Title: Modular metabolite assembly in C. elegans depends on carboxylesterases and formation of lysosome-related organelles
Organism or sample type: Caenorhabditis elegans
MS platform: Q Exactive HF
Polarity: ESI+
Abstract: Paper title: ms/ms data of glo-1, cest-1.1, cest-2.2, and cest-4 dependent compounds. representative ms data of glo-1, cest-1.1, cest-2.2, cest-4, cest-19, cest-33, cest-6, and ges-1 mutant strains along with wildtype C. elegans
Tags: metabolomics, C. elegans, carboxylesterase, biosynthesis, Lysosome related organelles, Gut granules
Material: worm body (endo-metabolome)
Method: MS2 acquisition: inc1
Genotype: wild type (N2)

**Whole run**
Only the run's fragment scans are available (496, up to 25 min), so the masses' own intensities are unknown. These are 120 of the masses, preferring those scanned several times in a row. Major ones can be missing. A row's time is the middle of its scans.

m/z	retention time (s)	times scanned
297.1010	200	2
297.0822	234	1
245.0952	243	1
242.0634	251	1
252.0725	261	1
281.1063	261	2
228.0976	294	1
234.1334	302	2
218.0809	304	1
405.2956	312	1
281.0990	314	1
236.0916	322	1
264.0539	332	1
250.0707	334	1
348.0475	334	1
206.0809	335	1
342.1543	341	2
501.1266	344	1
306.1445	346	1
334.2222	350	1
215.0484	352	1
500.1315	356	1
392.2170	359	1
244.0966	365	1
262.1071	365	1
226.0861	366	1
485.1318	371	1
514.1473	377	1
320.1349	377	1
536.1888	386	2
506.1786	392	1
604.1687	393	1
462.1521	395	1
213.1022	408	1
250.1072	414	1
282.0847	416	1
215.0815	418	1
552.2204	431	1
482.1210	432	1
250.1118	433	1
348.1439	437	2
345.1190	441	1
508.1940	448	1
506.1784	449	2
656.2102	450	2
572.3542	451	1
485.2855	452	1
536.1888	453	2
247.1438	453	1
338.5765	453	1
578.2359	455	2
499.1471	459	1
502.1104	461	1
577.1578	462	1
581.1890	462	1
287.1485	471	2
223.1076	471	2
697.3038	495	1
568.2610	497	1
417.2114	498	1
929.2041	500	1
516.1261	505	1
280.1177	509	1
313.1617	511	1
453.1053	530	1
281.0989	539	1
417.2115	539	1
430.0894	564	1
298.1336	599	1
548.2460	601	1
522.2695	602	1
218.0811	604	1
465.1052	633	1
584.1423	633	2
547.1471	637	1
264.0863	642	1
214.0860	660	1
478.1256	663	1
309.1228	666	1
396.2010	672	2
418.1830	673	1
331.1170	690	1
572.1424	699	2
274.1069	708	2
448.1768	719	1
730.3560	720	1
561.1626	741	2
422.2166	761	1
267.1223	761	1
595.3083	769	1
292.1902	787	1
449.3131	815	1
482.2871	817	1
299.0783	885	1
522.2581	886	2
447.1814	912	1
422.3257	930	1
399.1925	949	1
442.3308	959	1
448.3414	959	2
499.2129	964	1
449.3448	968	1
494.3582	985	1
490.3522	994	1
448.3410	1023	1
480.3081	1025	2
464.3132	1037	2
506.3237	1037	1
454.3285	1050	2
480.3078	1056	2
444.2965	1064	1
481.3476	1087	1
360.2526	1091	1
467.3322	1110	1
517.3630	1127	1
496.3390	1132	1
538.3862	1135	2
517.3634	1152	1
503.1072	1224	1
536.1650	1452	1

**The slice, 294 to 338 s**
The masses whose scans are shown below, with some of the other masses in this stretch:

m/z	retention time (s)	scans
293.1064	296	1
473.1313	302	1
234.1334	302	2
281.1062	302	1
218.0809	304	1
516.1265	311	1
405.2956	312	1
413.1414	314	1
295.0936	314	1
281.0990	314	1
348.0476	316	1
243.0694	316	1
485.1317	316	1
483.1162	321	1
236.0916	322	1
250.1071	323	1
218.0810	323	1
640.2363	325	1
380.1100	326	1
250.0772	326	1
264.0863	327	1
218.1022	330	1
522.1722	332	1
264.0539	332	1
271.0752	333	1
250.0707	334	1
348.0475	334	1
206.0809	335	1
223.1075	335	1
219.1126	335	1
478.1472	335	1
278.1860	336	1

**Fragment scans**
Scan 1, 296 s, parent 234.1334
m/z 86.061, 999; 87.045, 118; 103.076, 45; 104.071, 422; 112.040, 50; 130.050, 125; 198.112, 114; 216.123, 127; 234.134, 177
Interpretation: Hopantenic acid, C10H19NO5, [M+H]+, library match (level 2). SMILES CC(C)(CO)C(O)C(=O)NCCCC(=O)O No standard was run, so an isomer is possible. Compound class: Organic acids and derivatives / Carboxylic acids and derivatives.
Peaks: m/z 234.134 C10H20NO5+ (precursor); m/z 216.123 C10H18NO4+ (loss of H2O); m/z 198.112 C10H16NO3+ (loss of 2 H2O); m/z 130.050 C5H8NO3+ (*C(=O)NCCCC(=O)O); m/z 112.040 C5H6NO2+; m/z 104.071 C4H10NO2+ (*NCCCC(=O)O); m/z 103.076 C5H11O2+ (*C(O)C(C)(C)CO); m/z 87.045 C4H7O2+ (*CCCC(=O)O); m/z 86.061 C4H8NO+ (loss of C6H12O4)

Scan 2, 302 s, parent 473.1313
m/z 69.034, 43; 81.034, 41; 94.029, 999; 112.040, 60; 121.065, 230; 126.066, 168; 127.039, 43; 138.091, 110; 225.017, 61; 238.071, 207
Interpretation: By mass alone: 126.066 C5H8N3O+, 112.040 C5H6NO2+, 94.029 C5H4NO+.

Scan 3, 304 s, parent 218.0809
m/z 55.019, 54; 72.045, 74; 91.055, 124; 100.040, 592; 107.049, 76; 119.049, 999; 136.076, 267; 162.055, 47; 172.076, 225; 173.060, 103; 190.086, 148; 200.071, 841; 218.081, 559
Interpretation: The ion is C12H12NO3+. Estimated probability 1.00.
Structure candidates for C12H13NO4 [M+H-H2O]+, most likely first: 0.08 O=C1CCC(=O)N1CC(O)c1ccc(O)cc1 (in silico); 0.06 O=C(O)CCC(=O)NC=Cc1ccc(O)cc1 (in silico); 0.86 something else
Peaks: m/z 218.081 C12H12NO3+ (precursor); m/z 200.071 C12H10NO2+ (loss of H2O); m/z 190.086 C11H12NO2+ (loss of CO); m/z 173.060 C11H9O2+ (loss of CH3NO); m/z 172.076 C11H10NO+ (loss of CH2O2); m/z 162.055 C9H8NO2+ (loss of C3H4O); m/z 136.076 C8H10NO+ (loss of C4H2O2); m/z 119.049 C8H7O+ (loss of C4H5NO2); m/z 107.049 C7H7O+ (loss of C5H5NO2); m/z 100.040 C4H6NO2+ (loss of C8H6O); m/z 91.055 C7H7+ (loss of C5H5NO3); m/z 72.045 C3H6NO+ (loss of C9H6O2); m/z 55.019 C3H3O+ (loss of C9H9NO2)

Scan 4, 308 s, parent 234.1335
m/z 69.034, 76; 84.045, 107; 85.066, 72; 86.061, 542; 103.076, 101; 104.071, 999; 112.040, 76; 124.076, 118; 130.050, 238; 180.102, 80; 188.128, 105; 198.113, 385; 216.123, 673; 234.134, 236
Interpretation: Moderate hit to Hopantenic acid, CC(C)(CO)C(O)C(=O)NCCCC(=O)O; C10H19NO5 as [M+H]+. The formula is firmer than the structure. Compound class: Organic acids and derivatives > Carboxylic acids and derivatives.
Peaks: m/z 234.134 C10H20NO5+ (precursor); m/z 216.123 C10H18NO4+ (loss of H2O); m/z 198.113 C10H16NO3+ (loss of 2 H2O); m/z 180.102 C10H14NO2+ (loss of 3 H2O); m/z 130.050 C5H8NO3+ (loss of C5H12O2); m/z 112.040 C5H6NO2+; m/z 104.071 C4H10NO2+ (loss of C6H10O3); m/z 103.076 C5H11O2+ (loss of C5H9NO3); m/z 86.061 C4H8NO+ (loss of C6H12O4); m/z 85.066 C5H9O+ (loss of C5H11NO4); m/z 84.045 C4H6NO+ (loss of C6H14O4); m/z 69.034 C4H5O+ (loss of C6H15NO4)

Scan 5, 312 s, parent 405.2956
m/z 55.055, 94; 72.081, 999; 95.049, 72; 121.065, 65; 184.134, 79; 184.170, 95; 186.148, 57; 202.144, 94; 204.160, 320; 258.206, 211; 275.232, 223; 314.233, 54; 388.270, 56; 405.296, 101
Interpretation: Ion formula probably C20H41N2O6+. Estimated probability 0.67.
Peaks: m/z 405.296 C20H41N2O6+ (precursor); m/z 388.270 C20H38NO6+ (loss of NH3); m/z 314.233 C17H32NO4+ (loss of C3H9NO2); m/z 204.160 C10H22NO3+; m/z 202.144 C10H20NO3+; m/z 184.170 C11H22NO+; m/z 184.134 C10H18NO2+; m/z 121.065 C8H9O+; m/z 95.049 C6H7O+; m/z 72.081 C4H10N+; m/z 55.055 C4H7+

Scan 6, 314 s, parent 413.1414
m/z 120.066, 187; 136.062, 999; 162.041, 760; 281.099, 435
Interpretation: N6-Threonylcarbamoyladenosine, C15H20N6O8, [M+H]+, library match (level 2). SMILES c1nc2c(NC(=O)NC(C(=O)O)C(C)O)ncnc2n1C1OC(CO)C(O)C1O. Class: Purine nucleosides.
Peaks: m/z 281.099 C9H17N2O8+ (loss of C6H4N4); m/z 120.066 C4H10NO3+ (*NC(C(=O)O)C(C)O)

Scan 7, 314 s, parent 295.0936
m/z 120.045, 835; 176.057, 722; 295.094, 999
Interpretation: The ion is C14H11N6O2+. Estimated probability 0.97. Class: Pteridines and derivatives.
Peaks: m/z 295.094 C14H11N6O2+ (precursor); m/z 176.057 C7H6N5O+ (loss of C7H5NO); m/z 120.045 C7H6NO+ (loss of C7H5N5O)

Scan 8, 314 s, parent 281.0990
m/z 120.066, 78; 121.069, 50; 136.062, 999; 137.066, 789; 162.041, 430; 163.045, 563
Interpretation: C10H13N6O4+; most likely C10H12N6O4 as [M+H]+. No structure assigned. Estimated probability 0.90.
Structure candidates for C10H12N6O4 [M+H]+, most likely first: 0.35 3-hydroxy-2-(7H-purin-6-ylcarbamoylamino)butanoic acid, CC(O)C(NC(=O)Nc1ncnc2nc[nH]c12)C(=O)O; 0.65 something else
Peaks: m/z 162.041 C6H4N5O+ (loss of C4H9NO3); m/z 120.066 C4H10NO3+ (loss of C6H3N5O)

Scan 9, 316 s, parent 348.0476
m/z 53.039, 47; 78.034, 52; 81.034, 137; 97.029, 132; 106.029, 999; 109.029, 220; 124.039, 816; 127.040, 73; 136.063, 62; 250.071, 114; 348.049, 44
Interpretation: The ion is C12H15NO9P+. Estimated probability 0.96.
Peaks: m/z 348.049 C12H15NO9P+ (precursor); m/z 250.071 C12H12NO5+ (loss of H3PO4); m/z 127.040 C6H7O3+; m/z 124.039 C6H6NO2+; m/z 109.029 C6H5O2+; m/z 106.029 C6H4NO+; m/z 97.029 C5H5O2+; m/z 81.034 C5H5O+; m/z 78.034 C5H4N+; m/z 53.039 C4H5+

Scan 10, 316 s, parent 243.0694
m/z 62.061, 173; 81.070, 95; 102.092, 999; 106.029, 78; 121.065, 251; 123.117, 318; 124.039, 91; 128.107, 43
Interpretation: By mass alone: 123.117 C9H15+, 121.065 C8H9O+, 81.070 C6H9+, 62.061 C2H8NO+.

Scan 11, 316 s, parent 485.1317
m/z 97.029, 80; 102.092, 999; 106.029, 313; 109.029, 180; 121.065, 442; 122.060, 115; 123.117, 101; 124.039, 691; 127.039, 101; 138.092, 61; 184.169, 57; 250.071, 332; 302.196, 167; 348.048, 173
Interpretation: C20H26N2O10P+; most likely C20H25N2O10P as [M+H]+. No structure assigned. Estimated probability 0.92.
Structure candidates for C20H25N2O10P [M+H]+, most likely first: 0.18 NCCc1ccc(OC2OC(CO)C(O)C(OP(=O)(O)O)C2OC(=O)c2cccnc2)cc1; 0.09 NCCc1ccc(OC2OC(COC(=O)c3cccnc3)C(O)C(OP(=O)(O)O)C2O)cc1 (in silico); 0.73 something else
Peaks: m/z 250.071 C12H12NO5+; m/z 138.092 C8H12NO+; m/z 127.039 C6H7O3+; m/z 124.039 C6H6NO2+; m/z 123.117 C9H15+; m/z 122.060 C7H8NO+; m/z 121.065 C8H9O+; m/z 109.029 C6H5O2+; m/z 106.029 C6H4NO+; m/z 102.092 C5H12NO+; m/z 97.029 C5H5O2+

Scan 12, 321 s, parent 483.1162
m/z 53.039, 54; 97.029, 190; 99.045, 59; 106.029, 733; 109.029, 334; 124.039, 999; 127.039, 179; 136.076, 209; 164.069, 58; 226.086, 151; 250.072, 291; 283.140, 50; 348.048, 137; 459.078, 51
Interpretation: Ranked ion formulas (unconfirmed): C25H20N2NaO7+, score 0.19. By mass alone: 136.076 C8H10NO+, 127.039 C6H7O3+, 124.039 C6H6NO2+, 109.029 C6H5O2+, 99.045 C5H7O2+, 97.029 C5H5O2+.

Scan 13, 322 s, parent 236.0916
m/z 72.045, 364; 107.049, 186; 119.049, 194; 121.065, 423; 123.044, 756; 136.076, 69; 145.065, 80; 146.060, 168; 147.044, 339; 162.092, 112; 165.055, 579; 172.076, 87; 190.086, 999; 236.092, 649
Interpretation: Ion formula probably C12H14NO4+. Estimated probability 0.76. Class: Carboxylic acids and derivatives.
Structure candidates for C12H13NO4 [M+H]+, most likely first: 0.13 O=CC=CNC(Cc1ccc(O)cc1)C(=O)O (in silico); 0.07 3-(4-hydroxyphenyl)-2-(prop-2-enoylamino)propanoic acid, C=CC(=O)NC(Cc1ccc(O)cc1)C(=O)O; 0.80 something else
Peaks: m/z 236.092 C12H14NO4+ (precursor); m/z 190.086 C11H12NO2+ (loss of CH2O2); m/z 172.076 C11H10NO+ (loss of CH2O2 + H2O); m/z 165.055 C9H9O3+ (loss of C3H5NO); m/z 162.092 C10H12NO+ (loss of C2H2O3); m/z 147.044 C9H7O2+ (loss of C3H7NO2); m/z 146.060 C9H8NO+ (loss of C3H6O3); m/z 145.065 C10H9O+ (loss of C2H5NO3); m/z 136.076 C8H10NO+ (loss of C4H4O3); m/z 123.044 C7H7O2+ (loss of C5H7NO2); m/z 121.065 C8H9O+ (loss of C4H5NO3); m/z 119.049 C8H7O+ (loss of C4H7NO3); m/z 107.049 C7H7O+ (loss of C5H7NO3); m/z 72.045 C3H6NO+ (loss of C9H8O3)

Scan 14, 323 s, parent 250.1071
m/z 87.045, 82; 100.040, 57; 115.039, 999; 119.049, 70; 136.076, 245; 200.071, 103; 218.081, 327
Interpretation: The ion is C13H16NO4+. Estimated probability 1.00.
Structure candidates for C13H15NO4 [M+H]+, most likely first: 0.11 COC(=O)CCC(=O)NC=Cc1ccc(O)cc1 (in silico); 0.89 something else
Peaks: m/z 218.081 C12H12NO3+ (loss of CH4O); m/z 200.071 C12H10NO2+; m/z 136.076 C8H10NO+ (loss of C5H6O3); m/z 119.049 C8H7O+ (loss of C5H9NO3); m/z 115.039 C5H7O3+ (loss of C8H9NO); m/z 100.040 C4H6NO2+ (loss of C9H10O2); m/z 87.045 C4H7O2+ (loss of C9H9NO2)

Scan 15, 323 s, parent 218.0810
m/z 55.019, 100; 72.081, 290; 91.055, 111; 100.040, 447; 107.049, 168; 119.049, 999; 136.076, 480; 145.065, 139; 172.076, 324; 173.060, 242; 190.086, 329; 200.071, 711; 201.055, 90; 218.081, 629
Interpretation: The ion is C12H12NO3+. Estimated probability 1.00.
Peaks: m/z 218.081 C12H12NO3+ (precursor); m/z 201.055 C12H9O3+ (loss of NH3); m/z 200.071 C12H10NO2+ (loss of H2O); m/z 190.086 C11H12NO2+ (loss of CO); m/z 173.060 C11H9O2+ (loss of CH3NO); m/z 172.076 C11H10NO+ (loss of CH2O2); m/z 145.065 C10H9O+ (loss of C2H3NO2); m/z 136.076 C8H10NO+ (loss of C4H2O2); m/z 119.049 C8H7O+ (loss of C4H5NO2); m/z 107.049 C7H7O+ (loss of C5H5NO2); m/z 100.040 C4H6NO2+ (loss of C8H6O); m/z 91.055 C7H7+ (loss of C5H5NO3); m/z 55.019 C3H3O+ (loss of C9H9NO2)

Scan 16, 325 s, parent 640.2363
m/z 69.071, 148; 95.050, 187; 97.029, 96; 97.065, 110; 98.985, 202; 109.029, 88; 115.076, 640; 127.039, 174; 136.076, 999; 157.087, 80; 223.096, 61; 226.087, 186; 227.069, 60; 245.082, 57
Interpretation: Ranked ion formulas (unconfirmed): C31H39NNaO12+, score 0.48. By mass alone: 157.087 C8H13O3+, 127.039 C6H7O3+, 115.076 C6H11O2+, 109.029 C6H5O2+, 97.065 C6H9O+, 97.029 C5H5O2+, 95.050 C6H7O+, 69.071 C5H9+.

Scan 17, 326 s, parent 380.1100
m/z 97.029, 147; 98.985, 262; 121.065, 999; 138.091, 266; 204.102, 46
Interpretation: C14H23NO9P+; most likely C14H22NO9P as [M+H]+. No structure assigned. Estimated probability 0.88.
Structure candidates for C14H22NO9P [M+H]+, most likely first: 0.24 NCCc1ccc(OC2OC(CO)C(O)C(OP(=O)(O)O)C2O)cc1; 0.05 NCCc1ccc(OC2OC(COP(=O)(O)O)C(O)C(O)C2O)cc1 (in silico); 0.71 something else
Peaks: m/z 204.102 C12H14NO2+; m/z 138.091 C8H12NO+; m/z 121.065 C8H9O+; m/z 98.985 H4O4P+; m/z 97.029 C5H5O2+

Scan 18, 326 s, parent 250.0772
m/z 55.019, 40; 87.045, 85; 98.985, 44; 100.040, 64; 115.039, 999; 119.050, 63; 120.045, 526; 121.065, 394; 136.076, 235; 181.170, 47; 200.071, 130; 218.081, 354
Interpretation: Not annotated.

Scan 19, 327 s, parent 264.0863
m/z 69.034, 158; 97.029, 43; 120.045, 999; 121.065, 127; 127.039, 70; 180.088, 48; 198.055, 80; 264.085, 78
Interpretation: Ion formula probably C13H14NO5+. Estimated probability 0.86.
Peaks: m/z 264.085 C13H14NO5+ (precursor); m/z 198.055 C12H8NO2+; m/z 127.039 C6H7O3+ (loss of C7H7NO2); m/z 121.065 C8H9O+ (loss of C5H5NO4); m/z 120.045 C7H6NO+ (loss of C6H8O4); m/z 97.029 C5H5O2+ (loss of C8H9NO3); m/z 69.034 C4H5O+ (loss of C9H9NO4)

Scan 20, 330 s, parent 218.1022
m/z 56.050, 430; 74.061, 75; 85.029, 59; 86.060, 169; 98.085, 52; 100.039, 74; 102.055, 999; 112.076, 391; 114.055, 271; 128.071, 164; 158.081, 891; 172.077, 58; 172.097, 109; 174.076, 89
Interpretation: C9H16NO5+; most likely C9H15NO5 as [M+H]+. No structure assigned. Estimated probability 0.88. Class: Carboxylic acids and derivatives.
Peaks: m/z 174.076 C7H12NO4+ (loss of C2H4O); m/z 172.097 C8H14NO3+ (loss of CH2O2); m/z 158.081 C7H12NO3+ (loss of C2H4O2); m/z 128.071 C6H10NO2+ (loss of C3H6O3); m/z 114.055 C5H8NO2+ (loss of C4H8O3); m/z 112.076 C6H10NO+ (loss of C3H6O4); m/z 102.055 C4H8NO2+ (loss of C5H8O3); m/z 100.039 C4H6NO2+ (loss of C5H10O3); m/z 86.060 C4H8NO+ (loss of C5H8O4); m/z 85.029 C4H5O2+ (loss of C5H11NO3); m/z 74.061 C3H8NO+ (loss of C6H8O4); m/z 56.050 C3H6N+ (loss of C6H10O5)

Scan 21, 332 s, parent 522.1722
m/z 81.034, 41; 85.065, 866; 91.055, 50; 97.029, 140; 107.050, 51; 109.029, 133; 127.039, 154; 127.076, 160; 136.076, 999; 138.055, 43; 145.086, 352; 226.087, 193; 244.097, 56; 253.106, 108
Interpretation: Ranked ion formulas (unconfirmed): C23H28N3O11+, score 0.39. By mass alone: 127.076 C7H11O2+, 127.039 C6H7O3+, 109.029 C6H5O2+, 107.050 C7H7O+, 97.029 C5H5O2+, 85.065 C5H9O+.

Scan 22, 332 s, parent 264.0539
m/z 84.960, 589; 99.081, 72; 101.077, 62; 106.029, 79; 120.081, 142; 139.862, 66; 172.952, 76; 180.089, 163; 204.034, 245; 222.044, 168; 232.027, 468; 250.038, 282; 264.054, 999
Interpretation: Precursor loses CH4O to 232.027, C2H2O to 222.044, C2H4O2 to 204.034. By mass alone: 120.081 C8H10N+, 99.081 C6H11O+.

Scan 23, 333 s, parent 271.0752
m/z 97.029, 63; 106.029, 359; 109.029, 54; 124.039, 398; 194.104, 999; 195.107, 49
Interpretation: By mass alone: 124.039 C6H6NO2+, 109.029 C6H5O2+, 97.029 C5H5O2+.

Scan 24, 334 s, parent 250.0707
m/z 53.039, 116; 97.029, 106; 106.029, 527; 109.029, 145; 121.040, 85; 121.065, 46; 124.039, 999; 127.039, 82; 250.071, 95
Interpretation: Level 4: C12H12NO5+.
Peaks: m/z 250.071 C12H12NO5+ (precursor); m/z 127.039 C6H7O3+ (loss of C6H5NO2); m/z 124.039 C6H6NO2+ (loss of C6H6O3); m/z 121.065 C8H9O+ (loss of C4H3NO4); m/z 109.029 C6H5O2+ (loss of C6H7NO3); m/z 106.029 C6H4NO+ (loss of C6H8O4); m/z 97.029 C5H5O2+ (loss of C7H7NO3); m/z 53.039 C4H5+ (loss of C8H7NO5)

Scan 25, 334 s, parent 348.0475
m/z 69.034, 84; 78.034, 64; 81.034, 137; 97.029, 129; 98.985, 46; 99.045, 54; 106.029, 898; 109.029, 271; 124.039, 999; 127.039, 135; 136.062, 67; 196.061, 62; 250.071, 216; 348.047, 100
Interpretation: The ion is C12H15NO9P+. Estimated probability 0.96.
Peaks: m/z 348.047 C12H15NO9P+ (precursor); m/z 196.061 C9H10NO4+ (loss of C3H5O5P); m/z 136.062 C4H10NO4+; m/z 127.039 C6H7O3+; m/z 124.039 C6H6NO2+; m/z 109.029 C6H5O2+; m/z 106.029 C6H4NO+; m/z 99.045 C5H7O2+; m/z 98.985 H4O4P+; m/z 97.029 C5H5O2+; m/z 81.034 C5H5O+; m/z 78.034 C5H4N+; m/z 69.034 C4H5O+

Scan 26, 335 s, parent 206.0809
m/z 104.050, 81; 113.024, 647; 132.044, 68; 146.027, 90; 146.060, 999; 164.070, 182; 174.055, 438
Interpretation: The ion is C11H12NO3+. Estimated probability 1.00.
Peaks: m/z 174.055 C10H8NO2+ (loss of CH4O); m/z 164.070 C9H10NO2+ (loss of C2H2O); m/z 146.060 C9H8NO+ (loss of C2H4O2); m/z 132.044 C8H6NO+ (loss of C3H6O2); m/z 113.024 C5H5O3+ (loss of C6H7N); m/z 104.050 C7H6N+ (loss of C4H6O3)

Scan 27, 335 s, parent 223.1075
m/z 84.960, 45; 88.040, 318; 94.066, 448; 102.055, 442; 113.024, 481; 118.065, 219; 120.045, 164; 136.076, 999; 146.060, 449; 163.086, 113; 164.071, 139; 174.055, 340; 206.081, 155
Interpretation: C11H15N2O3+; most likely C11H14N2O3 as [M+H]+. No structure assigned. Estimated probability 0.97. Class: Organooxygen compounds.
Structure candidates for C11H14N2O3 [M+H]+, most likely first: 0.22 methyl 2-amino-4-(2-aminophenyl)-4-oxobutanoate, COC(=O)C(N)CC(=O)c1ccccc1N (in silico); 0.78 something else
Peaks: m/z 206.081 C11H12NO3+ (loss of NH3); m/z 174.055 C10H8NO2+; m/z 164.071 C9H10NO2+ (loss of C2H5NO); m/z 163.086 C9H11N2O+ (loss of C2H4O2); m/z 146.060 C9H8NO+ (loss of C2H7NO2); m/z 136.076 C8H10NO+ (loss of C3H5NO2); m/z 120.045 C7H6NO+ (loss of C4H9NO2); m/z 118.065 C8H8N+ (loss of C3H7NO3); m/z 113.024 C5H5O3+ (loss of C6H10N2); m/z 102.055 C4H8NO2+ (loss of C7H7NO); m/z 94.066 C6H8N+ (loss of C5H7NO3); m/z 88.040 C3H6NO2+ (loss of C8H9NO)

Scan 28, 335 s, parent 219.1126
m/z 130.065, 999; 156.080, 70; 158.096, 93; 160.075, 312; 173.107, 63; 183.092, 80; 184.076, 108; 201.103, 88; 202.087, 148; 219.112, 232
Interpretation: C12H15N2O2+; most likely C12H14N2O2 as [M+H]+. No structure assigned. Estimated probability 0.97.
Structure candidates for C12H14N2O2 [M+H]+, most likely first: 0.12 2-amino-4-(1H-indol-3-yl)butanoic acid, NC(CCc1c[nH]c2ccccc12)C(=O)O; 0.88 something else
Peaks: m/z 219.112 C12H15N2O2+ (precursor); m/z 202.087 C12H12NO2+ (loss of NH3); m/z 201.103 C12H13N2O+ (loss of H2O); m/z 184.076 C12H10NO+ (loss of H2O + NH3); m/z 183.092 C12H11N2+ (loss of 2 H2O); m/z 173.107 C11H13N2+ (loss of CH2O2); m/z 160.075 C10H10NO+ (loss of C2H5NO); m/z 158.096 C11H12N+ (loss of CH3NO2); m/z 156.080 C11H10N+ (loss of CH5NO2); m/z 130.065 C9H8N+ (loss of C3H7NO2)

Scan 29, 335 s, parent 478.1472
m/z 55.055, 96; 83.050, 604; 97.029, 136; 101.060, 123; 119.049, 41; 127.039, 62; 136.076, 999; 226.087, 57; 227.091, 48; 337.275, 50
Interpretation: Ranked ion formulas (unconfirmed): C24H25NNaO8+, score 0.61; C24H23F3NO6+, score 0.14. The first would be C24H25NO8 as [M+Na]+. Assuming C24H25NNaO8+: assigned product ions: 227.091 C11H15O5+, 226.087 C14H12NO2+, 136.076 C8H10NO+, 127.039 C6H7O3+, 119.049 C8H7O+, 101.060 C5H9O2+, 97.029 C5H5O2+, 83.050 C5H7O+, 55.055 C4H7+.

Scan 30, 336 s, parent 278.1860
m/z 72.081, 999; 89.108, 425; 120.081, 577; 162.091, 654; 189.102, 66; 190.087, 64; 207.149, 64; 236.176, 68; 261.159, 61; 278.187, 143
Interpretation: [M+H]+ of C15H23N3O2, probably 2-acetamido-N-(4-aminobutyl)-3-phenylpropanamide, CC(=O)NC(Cc1ccccc1)C(=O)NCCCCN. Estimated probability 0.75. Class: Carboxylic acids and derivatives.
Structure candidates for C15H23N3O2 [M+H]+, most likely first: 0.75 2-acetamido-N-(4-aminobutyl)-3-phenylpropanamide, CC(=O)NC(Cc1ccccc1)C(=O)NCCCCN; 0.25 something else
Peaks: m/z 278.187 C15H24N3O2+ (precursor); m/z 236.176 C13H22N3O+ (loss of C2H2O); m/z 207.149 C12H19N2O+ (loss of C3H5NO); m/z 190.087 C11H12NO2+ (*C(=O)C(Cc1ccccc1)NC(C)=O); m/z 189.102 C11H13N2O+ (loss of C4H11NO); m/z 162.091 C10H12NO+ (*C(Cc1ccccc1)NC(C)=O); m/z 120.081 C8H10N+ phenylalanine immonium; m/z 89.108 C4H13N2+ (*NCCCCN); m/z 72.081 C4H10N+ (*CCCCN)

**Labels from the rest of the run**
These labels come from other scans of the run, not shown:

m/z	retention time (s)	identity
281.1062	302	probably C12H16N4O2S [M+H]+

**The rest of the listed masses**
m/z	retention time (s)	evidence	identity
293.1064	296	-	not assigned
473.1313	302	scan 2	not assigned
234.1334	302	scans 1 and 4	putatively Hopantenic acid, C10H19NO5 [M+H]+
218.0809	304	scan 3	C12H12NO3+
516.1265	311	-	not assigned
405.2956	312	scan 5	tentatively C20H41N2O6+
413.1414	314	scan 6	putatively N6-Threonylcarbamoyladenosine, C15H20N6O8 [M+H]+
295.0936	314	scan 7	C14H11N6O2+
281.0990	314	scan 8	probably C10H12N6O4 [M+H]+
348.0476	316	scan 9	C12H15NO9P+
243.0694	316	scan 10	not assigned
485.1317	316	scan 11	probably C20H25N2O10P [M+H]+
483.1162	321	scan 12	not assigned
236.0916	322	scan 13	tentatively C12H14NO4+
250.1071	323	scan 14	C13H16NO4+
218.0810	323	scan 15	C12H12NO3+
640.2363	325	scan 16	not assigned
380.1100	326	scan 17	probably C14H22NO9P [M+H]+
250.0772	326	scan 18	not assigned
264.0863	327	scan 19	tentatively C13H14NO5+
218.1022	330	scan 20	probably C9H15NO5 [M+H]+
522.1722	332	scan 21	not assigned
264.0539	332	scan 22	not assigned
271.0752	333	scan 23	not assigned
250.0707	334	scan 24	C12H12NO5+
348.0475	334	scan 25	C12H15NO9P+
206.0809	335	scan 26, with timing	probably [M+H-NH3]+ of the molecule that gives 223.1075 (C11H14N2O3)
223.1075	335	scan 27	probably C11H14N2O3 [M+H]+
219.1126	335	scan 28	probably C12H14N2O2 [M+H]+
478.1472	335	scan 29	not assigned
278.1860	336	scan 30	likely 2-acetamido-N-(4-aminobutyl)-3-phenylpropanamide, C15H23N3O2 [M+H]+

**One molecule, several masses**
- At 335 s, 2 masses probably come from one molecule, C11H14N2O3: 223.1075 [M+H]+ and 206.0809 [M+H-NH3]+.